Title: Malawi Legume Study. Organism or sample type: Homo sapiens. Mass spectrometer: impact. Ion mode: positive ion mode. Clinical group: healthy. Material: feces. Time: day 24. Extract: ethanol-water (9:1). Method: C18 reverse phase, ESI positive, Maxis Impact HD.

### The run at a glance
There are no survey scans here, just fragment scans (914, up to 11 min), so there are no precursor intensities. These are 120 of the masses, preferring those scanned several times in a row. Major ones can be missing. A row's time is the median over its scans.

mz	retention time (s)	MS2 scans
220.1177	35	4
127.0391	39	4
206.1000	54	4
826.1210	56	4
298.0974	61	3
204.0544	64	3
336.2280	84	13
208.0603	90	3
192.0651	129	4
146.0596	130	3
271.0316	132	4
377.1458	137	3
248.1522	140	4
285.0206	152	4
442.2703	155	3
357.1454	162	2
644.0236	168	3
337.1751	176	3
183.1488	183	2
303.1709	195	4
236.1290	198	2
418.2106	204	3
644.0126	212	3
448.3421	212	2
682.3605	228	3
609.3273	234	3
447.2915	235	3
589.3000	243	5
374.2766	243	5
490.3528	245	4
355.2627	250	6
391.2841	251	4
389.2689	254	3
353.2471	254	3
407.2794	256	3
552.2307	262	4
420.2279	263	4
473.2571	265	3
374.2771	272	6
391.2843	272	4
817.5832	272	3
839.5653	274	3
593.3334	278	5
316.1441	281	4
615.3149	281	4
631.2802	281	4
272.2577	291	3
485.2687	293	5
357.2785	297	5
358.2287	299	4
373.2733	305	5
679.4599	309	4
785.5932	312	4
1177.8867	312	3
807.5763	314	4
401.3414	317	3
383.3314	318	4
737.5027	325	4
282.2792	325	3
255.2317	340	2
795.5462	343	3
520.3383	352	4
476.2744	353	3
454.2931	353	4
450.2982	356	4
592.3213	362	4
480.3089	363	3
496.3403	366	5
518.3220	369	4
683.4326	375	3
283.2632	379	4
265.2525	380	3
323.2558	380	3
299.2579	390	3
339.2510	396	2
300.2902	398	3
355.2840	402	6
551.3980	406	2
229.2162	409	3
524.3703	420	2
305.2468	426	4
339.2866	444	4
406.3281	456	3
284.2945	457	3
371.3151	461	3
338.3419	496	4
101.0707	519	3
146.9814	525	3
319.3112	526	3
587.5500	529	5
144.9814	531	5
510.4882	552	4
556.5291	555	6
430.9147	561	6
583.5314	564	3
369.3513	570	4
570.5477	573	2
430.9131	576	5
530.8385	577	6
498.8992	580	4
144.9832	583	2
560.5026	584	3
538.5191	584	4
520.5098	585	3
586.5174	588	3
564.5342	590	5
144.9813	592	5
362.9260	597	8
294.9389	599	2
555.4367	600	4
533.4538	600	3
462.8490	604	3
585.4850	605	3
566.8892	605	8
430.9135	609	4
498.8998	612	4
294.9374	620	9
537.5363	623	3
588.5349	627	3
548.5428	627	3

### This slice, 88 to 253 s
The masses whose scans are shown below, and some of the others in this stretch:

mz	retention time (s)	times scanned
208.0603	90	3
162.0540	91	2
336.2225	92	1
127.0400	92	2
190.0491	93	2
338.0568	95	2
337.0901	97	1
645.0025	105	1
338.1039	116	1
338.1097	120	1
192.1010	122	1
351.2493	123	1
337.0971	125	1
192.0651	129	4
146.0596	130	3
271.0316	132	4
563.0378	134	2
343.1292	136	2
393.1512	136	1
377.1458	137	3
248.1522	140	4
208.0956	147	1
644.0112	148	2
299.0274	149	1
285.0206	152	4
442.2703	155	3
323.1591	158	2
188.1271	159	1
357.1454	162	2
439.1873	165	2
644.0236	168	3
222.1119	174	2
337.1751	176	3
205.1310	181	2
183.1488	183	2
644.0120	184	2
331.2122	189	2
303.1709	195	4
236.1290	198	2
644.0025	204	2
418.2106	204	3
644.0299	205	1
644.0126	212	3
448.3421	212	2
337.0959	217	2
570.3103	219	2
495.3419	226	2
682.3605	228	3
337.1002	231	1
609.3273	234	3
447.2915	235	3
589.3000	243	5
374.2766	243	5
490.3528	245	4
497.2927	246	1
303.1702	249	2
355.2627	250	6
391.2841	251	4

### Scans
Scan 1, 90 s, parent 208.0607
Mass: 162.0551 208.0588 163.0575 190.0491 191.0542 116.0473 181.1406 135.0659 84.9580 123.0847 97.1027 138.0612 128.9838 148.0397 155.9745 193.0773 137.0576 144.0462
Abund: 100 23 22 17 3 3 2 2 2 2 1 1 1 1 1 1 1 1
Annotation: Likely formula C10H9NO4 ([M+H]+, ion C10H10NO4+). A better scan would help confirm this.
Fragment ions: 208.0588: C10H10NO4+ precursor | 190.0491: C10H8NO3+ (H2O lost) | 162.0551: C9H8NO2+ (CH2O2 lost)

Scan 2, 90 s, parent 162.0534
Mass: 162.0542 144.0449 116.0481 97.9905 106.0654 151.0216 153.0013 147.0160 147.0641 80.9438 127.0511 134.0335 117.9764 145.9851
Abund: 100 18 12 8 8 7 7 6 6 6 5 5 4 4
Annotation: Mass differences fit CH2O2 to 116.0481. Fragments with one fitting formula: 106.0654 C7H8N+.

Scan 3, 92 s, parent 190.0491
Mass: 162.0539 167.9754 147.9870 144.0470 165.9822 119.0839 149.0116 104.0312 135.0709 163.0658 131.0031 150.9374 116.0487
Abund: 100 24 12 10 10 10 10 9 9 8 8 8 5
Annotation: Appears at about the same time as scan 1, and together they fit one molecule, C10H9NO4, as [M+H]+ there and [M+H-H2O]+ here. Without that clue: [M+H]+ of C10H7NO3; best candidate, uncertain: Kynurenic acid, O=C(O)c1cc(=O)c2ccccc2[nH]1.
Possible structures for C10H7NO3 [M+H]+ (probability): Kynurenic acid, O=C(O)c1cc(=O)c2ccccc2[nH]1 0.52 | 8-hydroxy-2-quinolinecarboxylic acid, O=C(O)c1ccc2cccc(O)c2n1 0.05 | something else 0.43
Fragment ions: 162.0539: C9H8NO2+ (CO lost) | 116.0487: C8H6N+ (C2H2O3 lost)

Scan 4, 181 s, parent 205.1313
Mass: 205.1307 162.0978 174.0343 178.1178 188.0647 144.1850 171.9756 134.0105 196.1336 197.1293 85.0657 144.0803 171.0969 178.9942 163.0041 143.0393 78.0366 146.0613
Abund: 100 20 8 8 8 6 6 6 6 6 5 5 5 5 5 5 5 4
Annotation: Composition C10H18N2NaO+; not identified further. A better scan would help confirm this.

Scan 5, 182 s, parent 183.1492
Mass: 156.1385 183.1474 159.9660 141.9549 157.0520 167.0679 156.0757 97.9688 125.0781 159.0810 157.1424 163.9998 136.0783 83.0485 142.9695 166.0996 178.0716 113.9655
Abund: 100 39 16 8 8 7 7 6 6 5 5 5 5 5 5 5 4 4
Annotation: Likely formula C10H18N2O ([M+H]+, ion C10H19N2O+). A better scan would help confirm this.
Fragment ions: 183.1474: C10H19N2O+ precursor | 156.1385: C9H18NO+ (HCN lost) | 83.0485: C5H7O+ (C5H12N2 lost)

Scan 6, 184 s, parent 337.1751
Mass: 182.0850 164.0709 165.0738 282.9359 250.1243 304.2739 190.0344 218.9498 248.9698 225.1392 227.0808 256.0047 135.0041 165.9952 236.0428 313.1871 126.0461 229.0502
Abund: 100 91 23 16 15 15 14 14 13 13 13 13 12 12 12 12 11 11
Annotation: Likely formula C17H24N2O5 ([M+H]+, ion C17H25N2O5+). A better scan would help confirm this.
Fragment ions: 225.1392: C15H17N2+ | 164.0709: C9H10NO2+ (C8H15NO3 lost) | 135.0041: C2H3N2O5+

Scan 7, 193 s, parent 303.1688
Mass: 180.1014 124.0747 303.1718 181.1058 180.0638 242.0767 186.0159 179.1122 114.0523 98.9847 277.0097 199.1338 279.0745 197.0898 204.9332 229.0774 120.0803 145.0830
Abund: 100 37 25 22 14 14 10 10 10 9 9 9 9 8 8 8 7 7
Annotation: Likely formula C17H22N2O3 ([M+H]+, ion C17H23N2O3+). A better scan would help confirm this.
Fragment ions: 303.1718: C17H23N2O3+ precursor | 199.1338: C11H19O3+ (C6H4N2 lost) | 180.1014: C10H14NO2+ (C7H9NO lost) | 124.0747: C7H10NO+ (C10H13NO2 lost) | 120.0803: C8H10N+ (C9H13NO3 lost)

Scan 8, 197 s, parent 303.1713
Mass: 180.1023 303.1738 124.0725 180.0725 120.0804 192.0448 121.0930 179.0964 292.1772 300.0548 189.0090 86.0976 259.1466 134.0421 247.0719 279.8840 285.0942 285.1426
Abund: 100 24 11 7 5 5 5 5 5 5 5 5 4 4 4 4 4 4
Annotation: Ion formula probably C17H23N2O3+.
Fragment ions: 303.1738: C17H23N2O3+ precursor | 180.1023: C10H14NO2+ (C7H9NO lost) | 120.0804: C8H10N+ (C9H13NO3 lost) | 86.0976: C5H12N+

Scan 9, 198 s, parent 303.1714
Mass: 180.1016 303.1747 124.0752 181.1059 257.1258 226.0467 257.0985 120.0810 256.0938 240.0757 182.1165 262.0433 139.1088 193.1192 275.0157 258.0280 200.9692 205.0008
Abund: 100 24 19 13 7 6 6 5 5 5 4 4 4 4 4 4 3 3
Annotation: Likely formula C17H22N2O3 ([M+H]+, ion C17H23N2O3+).
Fragment ions: 182.1165: C10H16NO2+ (C7H7NO lost) | 180.1016: C10H14NO2+ (C7H9NO lost) | 124.0752: C7H10NO+ (C10H13NO2 lost) | 120.0810: C8H10N+ (C9H13NO3 lost)

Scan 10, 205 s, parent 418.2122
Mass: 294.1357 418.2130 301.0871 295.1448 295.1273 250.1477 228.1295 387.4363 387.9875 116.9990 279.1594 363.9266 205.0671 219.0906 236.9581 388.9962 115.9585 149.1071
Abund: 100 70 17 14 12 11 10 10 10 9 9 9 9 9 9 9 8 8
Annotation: Ion formula probably C25H28N3O3+. A better scan would help confirm this.
Fragment ions: 418.2130: C25H28N3O3+ precursor | 301.0871: C20H13O3+ (C5H15N3 lost) | 295.1448: C18H19N2O2+ (C7H9NO lost) | 219.0906: C15H11N2+ (C10H17NO3 lost) | 149.1071: C9H13N2+

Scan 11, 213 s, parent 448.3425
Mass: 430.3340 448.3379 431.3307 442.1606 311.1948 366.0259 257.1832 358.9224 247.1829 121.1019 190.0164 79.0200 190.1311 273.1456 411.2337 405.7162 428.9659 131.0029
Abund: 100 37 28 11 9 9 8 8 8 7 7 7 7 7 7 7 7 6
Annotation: Ion formula probably C27H46NO4+. Likely class: Steroids and steroid derivatives.
Fragment ions: 448.3379: C27H46NO4+ precursor | 430.3340: C27H44NO3+ (H2O lost) | 121.1019: C9H13+

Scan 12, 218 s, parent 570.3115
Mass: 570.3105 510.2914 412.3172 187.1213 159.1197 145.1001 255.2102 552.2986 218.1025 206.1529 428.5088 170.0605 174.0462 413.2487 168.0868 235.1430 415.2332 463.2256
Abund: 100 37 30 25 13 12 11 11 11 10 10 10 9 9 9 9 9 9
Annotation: Likely formula C29H47NO8S ([M+H]+, ion C29H48NO8S+). Likely class: Steroids and steroid derivatives. A better scan would help confirm this.
Fragment ions: 570.3105: C29H48NO8S+ precursor | 552.2986: C29H46NO7S+ (H2O lost) | 510.2914: C27H44NO6S+ (C2H4O2 lost) | 413.2487: C26H37O2S+ | 255.2102: C19H27+ | 218.1025: C9H16NO5+ | 206.1529: C13H20NO+ | 170.0605: C11H8NO+ | 168.0868: C5H14NO5+ | 159.1197: C9H19S+ | 145.1001: C11H13+

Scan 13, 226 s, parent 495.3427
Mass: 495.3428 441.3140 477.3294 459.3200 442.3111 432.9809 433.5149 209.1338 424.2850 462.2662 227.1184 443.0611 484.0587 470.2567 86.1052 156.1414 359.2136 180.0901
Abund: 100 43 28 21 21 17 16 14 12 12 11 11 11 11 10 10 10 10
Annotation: Mass differences fit H2O to 477.3294, 2 H2O to 459.3200. Formula candidates: C27H47N2O6+, score 0.41.

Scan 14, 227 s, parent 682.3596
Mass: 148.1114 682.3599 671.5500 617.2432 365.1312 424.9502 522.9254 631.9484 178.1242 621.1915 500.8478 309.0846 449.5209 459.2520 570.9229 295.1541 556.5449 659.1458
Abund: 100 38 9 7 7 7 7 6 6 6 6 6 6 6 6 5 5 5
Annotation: Ion formula probably C39H48N5O6+.
Fragment ions: 682.3599: C39H48N5O6+ precursor | 309.0846: C12H13N4O6+ | 178.1242: C11H16NO+ | 148.1114: C10H14N+

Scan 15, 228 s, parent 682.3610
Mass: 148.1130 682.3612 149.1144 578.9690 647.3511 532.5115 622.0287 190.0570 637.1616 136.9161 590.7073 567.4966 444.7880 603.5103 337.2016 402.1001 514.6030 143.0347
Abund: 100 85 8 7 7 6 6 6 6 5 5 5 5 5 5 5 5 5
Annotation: Ion formula probably C39H48N5O6+.
Fragment ions: 682.3612: C39H48N5O6+ precursor | 402.1001: C23H16NO6+ | 148.1130: C10H14N+

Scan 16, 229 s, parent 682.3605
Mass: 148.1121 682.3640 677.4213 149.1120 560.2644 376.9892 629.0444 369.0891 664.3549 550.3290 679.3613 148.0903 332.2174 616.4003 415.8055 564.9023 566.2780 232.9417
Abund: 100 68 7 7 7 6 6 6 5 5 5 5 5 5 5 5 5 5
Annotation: Ion formula probably C39H48N5O6+.
Fragment ions: 682.3640: C39H48N5O6+ precursor | 664.3549: C39H46N5O5+ (H2O lost) | 332.2174: C15H30N3O5+ | 148.1121: C10H14N+

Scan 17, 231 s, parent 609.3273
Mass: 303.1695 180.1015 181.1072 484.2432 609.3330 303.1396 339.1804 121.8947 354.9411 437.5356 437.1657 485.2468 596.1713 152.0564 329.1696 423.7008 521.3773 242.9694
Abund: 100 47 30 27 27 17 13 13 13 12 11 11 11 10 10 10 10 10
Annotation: Ion formula probably C33H45N4O7+. A better scan would help confirm this.
Possible structures for C33H44N4O7 [M+H]+ (probability): CCC1=C(C)C(Cc2[nH]c(Cc3[nH]c(CC4NC(=O)C(C)=C4CCO)c(C)c3CCC(=O)O)c(CCC(=O)O)c2C)NC1=O 0.12 | something else 0.88
Fragment ions: 609.3330: C33H45N4O7+ precursor | 484.2432: C26H34N3O6+ (C7H11NO lost) | 329.1696: C15H25N2O6+ | 303.1695: C17H23N2O3+ | 303.1396: C21H19O2+ | 180.1015: C10H14NO2+ | 152.0564: C4H10NO5+

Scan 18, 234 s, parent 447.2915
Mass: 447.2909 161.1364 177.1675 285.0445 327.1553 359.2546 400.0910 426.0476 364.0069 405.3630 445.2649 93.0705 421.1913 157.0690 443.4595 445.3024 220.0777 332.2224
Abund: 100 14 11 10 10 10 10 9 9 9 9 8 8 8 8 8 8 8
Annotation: Ion formula probably C21H44NaO8+. This ion alone may not settle the call.

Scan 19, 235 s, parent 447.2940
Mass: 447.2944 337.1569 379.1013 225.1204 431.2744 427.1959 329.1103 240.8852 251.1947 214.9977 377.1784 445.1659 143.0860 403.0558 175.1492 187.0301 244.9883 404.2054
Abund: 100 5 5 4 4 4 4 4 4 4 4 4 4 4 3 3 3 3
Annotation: Ion formula probably C21H44NaO8+. This ion alone may not settle the call.

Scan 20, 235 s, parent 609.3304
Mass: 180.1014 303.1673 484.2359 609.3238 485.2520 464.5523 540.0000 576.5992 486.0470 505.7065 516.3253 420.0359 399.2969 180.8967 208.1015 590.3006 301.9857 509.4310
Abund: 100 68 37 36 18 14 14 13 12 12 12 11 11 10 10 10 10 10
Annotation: Ion formula probably C33H45N4O7+. A better scan would help confirm this.
Fragment ions: 609.3238: C33H45N4O7+ precursor | 516.3253: C32H42N3O3+ (CH3NO4 lost) | 485.2520: C28H37O7+ (C5H8N4 lost) | 303.1673: C12H23N4O5+ | 180.1014: C10H14NO2+

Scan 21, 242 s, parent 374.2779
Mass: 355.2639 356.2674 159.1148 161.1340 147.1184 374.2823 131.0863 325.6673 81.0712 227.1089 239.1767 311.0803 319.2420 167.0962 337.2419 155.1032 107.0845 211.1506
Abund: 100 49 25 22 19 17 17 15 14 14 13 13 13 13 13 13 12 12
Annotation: Fragments with one fitting formula: 131.0863 C10H11+, 81.0712 C6H9+. Formula candidates: C22H36N3O2+, score 0.23.

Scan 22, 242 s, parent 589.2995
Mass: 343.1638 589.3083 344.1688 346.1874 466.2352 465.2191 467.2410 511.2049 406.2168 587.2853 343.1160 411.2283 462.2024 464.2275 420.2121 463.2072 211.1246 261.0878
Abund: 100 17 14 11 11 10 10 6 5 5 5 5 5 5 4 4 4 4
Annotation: Likely C=CC1=C(C)C(CC2=NC(=Cc3[nH]c(CC4NC(=O)C(C)=C4CC)c(C)c3CCC(=O)O)C(CCC(=O)O)=C2C)NC1=O (C33H40N4O6, [M+H]+). Likely class: Tetrapyrroles and derivatives.
Possible structures for C33H40N4O6 [M+H]+ (probability): C=CC1=C(C)C(CC2=NC(=Cc3[nH]c(CC4NC(=O)C(C)=C4CC)c(C)c3CCC(=O)O)C(CCC(=O)O)=C2C)NC1=O 0.70 | something else 0.30
Fragment ions: 589.3083: C33H41N4O6+ precursor | 465.2191: C30H29N2O3+ | 462.2024: C26H28N3O5+ (C7H13NO lost) | 420.2121: C21H30N3O6+ (C12H11N lost) | 411.2283: C24H31N2O4+ (C9H10N2O2 lost) | 406.2168: C29H28NO+ (C4H13N3O5 lost) | 343.1160: C19H19O6+ | 211.1246: C14H15N2+

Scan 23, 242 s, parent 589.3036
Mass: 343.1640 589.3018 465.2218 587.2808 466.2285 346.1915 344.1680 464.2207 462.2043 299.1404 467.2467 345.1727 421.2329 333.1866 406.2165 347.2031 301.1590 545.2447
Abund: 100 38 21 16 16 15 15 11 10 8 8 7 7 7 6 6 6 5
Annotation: Likely formula C33H40N4O6 ([M+H]+, ion C33H41N4O6+). Likely class: Tetrapyrroles and derivatives.
Possible structures for C33H40N4O6 [M+H]+ (probability): C=CC1=C(C)C(CC2=NC(=Cc3[nH]c(CC4NC(=O)C(C)=C4CC)c(C)c3CCC(=O)O)C(CCC(=O)O)=C2C)NC1=O 0.39 | C=CC1=C(C)C(=O)NC1CC1=NC(=Cc2[nH]c(CC3NC(=O)C(CC)=C3C)c(C)c2CCC(=O)O)C(CCC(=O)O)=C1C 0.10 | something else 0.51
Fragment ions: 589.3018: C33H41N4O6+ precursor | 421.2329: C22H33N2O6+ (C11H8N2 lost) | 406.2165: C29H28NO+ (C4H13N3O5 lost) | 347.2031: C24H27O2+ | 346.1915: C22H24N3O+ | 333.1866: C23H25O2+ | 301.1590: C22H21O+ | 299.1404: C17H19N2O3+

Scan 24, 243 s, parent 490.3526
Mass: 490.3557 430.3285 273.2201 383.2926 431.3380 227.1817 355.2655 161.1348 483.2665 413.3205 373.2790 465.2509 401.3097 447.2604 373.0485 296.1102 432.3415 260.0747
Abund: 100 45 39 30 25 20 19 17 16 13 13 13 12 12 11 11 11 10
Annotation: Ion formula probably C29H48NO5+.

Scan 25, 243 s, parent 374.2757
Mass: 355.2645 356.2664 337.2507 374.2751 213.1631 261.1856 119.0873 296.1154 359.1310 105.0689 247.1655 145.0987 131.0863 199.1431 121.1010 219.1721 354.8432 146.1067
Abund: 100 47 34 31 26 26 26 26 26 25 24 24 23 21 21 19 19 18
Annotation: Fragments with one fitting formula: 131.0863 C10H11+, 121.1010 C9H13+.

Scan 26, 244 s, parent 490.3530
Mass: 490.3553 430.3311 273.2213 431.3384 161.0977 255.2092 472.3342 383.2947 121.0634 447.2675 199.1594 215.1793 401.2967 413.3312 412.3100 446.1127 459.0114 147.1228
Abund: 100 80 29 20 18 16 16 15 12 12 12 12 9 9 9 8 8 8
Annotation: Ion formula probably C29H48NO5+.
Fragment ions: 490.3553: C29H48NO5+ precursor | 430.3311: C27H44NO3+ (C2H4O2 lost) | 383.2947: C26H39O2+ (C3H9NO3 lost) | 273.2213: C19H29O+ | 255.2092: C19H27+ | 215.1793: C16H23+

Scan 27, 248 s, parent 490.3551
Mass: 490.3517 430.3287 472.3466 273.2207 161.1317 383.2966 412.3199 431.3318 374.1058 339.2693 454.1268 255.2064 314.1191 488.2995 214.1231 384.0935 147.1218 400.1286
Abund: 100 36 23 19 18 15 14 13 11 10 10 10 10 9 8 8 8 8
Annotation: Ion formula probably C29H48NO5+.

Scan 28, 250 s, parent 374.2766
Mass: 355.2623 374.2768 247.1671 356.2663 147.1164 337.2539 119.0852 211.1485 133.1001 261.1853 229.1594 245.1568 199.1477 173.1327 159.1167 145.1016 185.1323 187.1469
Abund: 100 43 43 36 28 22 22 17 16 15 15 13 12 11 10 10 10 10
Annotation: Fragments with one fitting formula: 173.1327 C13H17+, 159.1167 C12H15+, 145.1016 C11H13+, 119.0852 C9H11+.

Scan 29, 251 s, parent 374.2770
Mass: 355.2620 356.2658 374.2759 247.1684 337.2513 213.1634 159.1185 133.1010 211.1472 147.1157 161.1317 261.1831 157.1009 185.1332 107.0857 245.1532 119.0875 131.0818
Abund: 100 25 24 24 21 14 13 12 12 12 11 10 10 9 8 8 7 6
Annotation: Fragments with one fitting formula: 157.1009 C12H13+, 133.1010 C10H13+, 107.0857 C8H11+.

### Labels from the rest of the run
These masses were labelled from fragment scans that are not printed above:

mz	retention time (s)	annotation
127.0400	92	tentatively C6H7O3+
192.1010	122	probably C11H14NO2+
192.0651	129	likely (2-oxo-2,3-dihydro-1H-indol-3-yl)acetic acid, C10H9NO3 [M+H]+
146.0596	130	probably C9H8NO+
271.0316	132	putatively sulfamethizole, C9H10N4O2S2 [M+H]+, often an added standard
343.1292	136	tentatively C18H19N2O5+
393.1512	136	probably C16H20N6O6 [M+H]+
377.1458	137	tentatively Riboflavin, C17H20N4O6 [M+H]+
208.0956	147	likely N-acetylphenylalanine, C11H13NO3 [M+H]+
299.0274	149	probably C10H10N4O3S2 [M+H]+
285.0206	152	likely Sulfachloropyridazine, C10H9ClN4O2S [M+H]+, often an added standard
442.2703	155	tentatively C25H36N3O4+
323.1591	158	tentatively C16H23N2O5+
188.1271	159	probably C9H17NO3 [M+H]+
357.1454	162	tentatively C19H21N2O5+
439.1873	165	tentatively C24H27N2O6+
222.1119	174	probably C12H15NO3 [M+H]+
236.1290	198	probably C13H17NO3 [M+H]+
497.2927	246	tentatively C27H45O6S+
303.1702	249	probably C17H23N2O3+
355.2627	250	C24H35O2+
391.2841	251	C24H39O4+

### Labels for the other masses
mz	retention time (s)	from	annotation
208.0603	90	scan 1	probably C10H9NO4 [M+H]+
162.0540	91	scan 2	no label
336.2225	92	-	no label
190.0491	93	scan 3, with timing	tentatively Kynurenic acid, C10H7NO3 [M+H]+, though it may just be [M+H-H2O]+ of the molecule that gives 208.0603 (C10H9NO4)
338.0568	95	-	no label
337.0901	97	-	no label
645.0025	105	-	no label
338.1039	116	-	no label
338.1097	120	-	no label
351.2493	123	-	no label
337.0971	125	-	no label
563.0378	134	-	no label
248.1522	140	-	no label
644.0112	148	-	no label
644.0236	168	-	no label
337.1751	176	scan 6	probably C17H24N2O5 [M+H]+
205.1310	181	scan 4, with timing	probably [M+Na]+ of the molecule that gives 183.1488 (C10H18N2O)
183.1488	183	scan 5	probably C10H18N2O [M+H]+
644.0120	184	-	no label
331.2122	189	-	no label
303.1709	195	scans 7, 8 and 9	probably C17H22N2O3 [M+H]+
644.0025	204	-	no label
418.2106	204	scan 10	tentatively C25H28N3O3+
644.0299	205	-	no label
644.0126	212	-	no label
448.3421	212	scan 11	tentatively C27H46NO4+
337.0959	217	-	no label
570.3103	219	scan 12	probably C29H47NO8S [M+H]+
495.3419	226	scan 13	no label
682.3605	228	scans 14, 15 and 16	tentatively C39H48N5O6+
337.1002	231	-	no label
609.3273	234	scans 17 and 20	tentatively C33H45N4O7+
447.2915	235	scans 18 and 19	tentatively C21H44NaO8+
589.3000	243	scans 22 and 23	likely C=CC1=C(C)C(CC2=NC(=Cc3[nH]c(CC4NC(=O)C(C)=C4CC)c(C)c3CCC(=O)O)C(CCC(=O)O)=C2C)NC1=O, C33H40N4O6 [M+H]+
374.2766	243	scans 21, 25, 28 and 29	no label
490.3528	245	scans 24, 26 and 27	tentatively C29H48NO5+

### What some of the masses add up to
- At 183 s, 2 masses probably come from one molecule, C10H18N2O: 183.1488 [M+H]+ and 205.1310 [M+Na]+.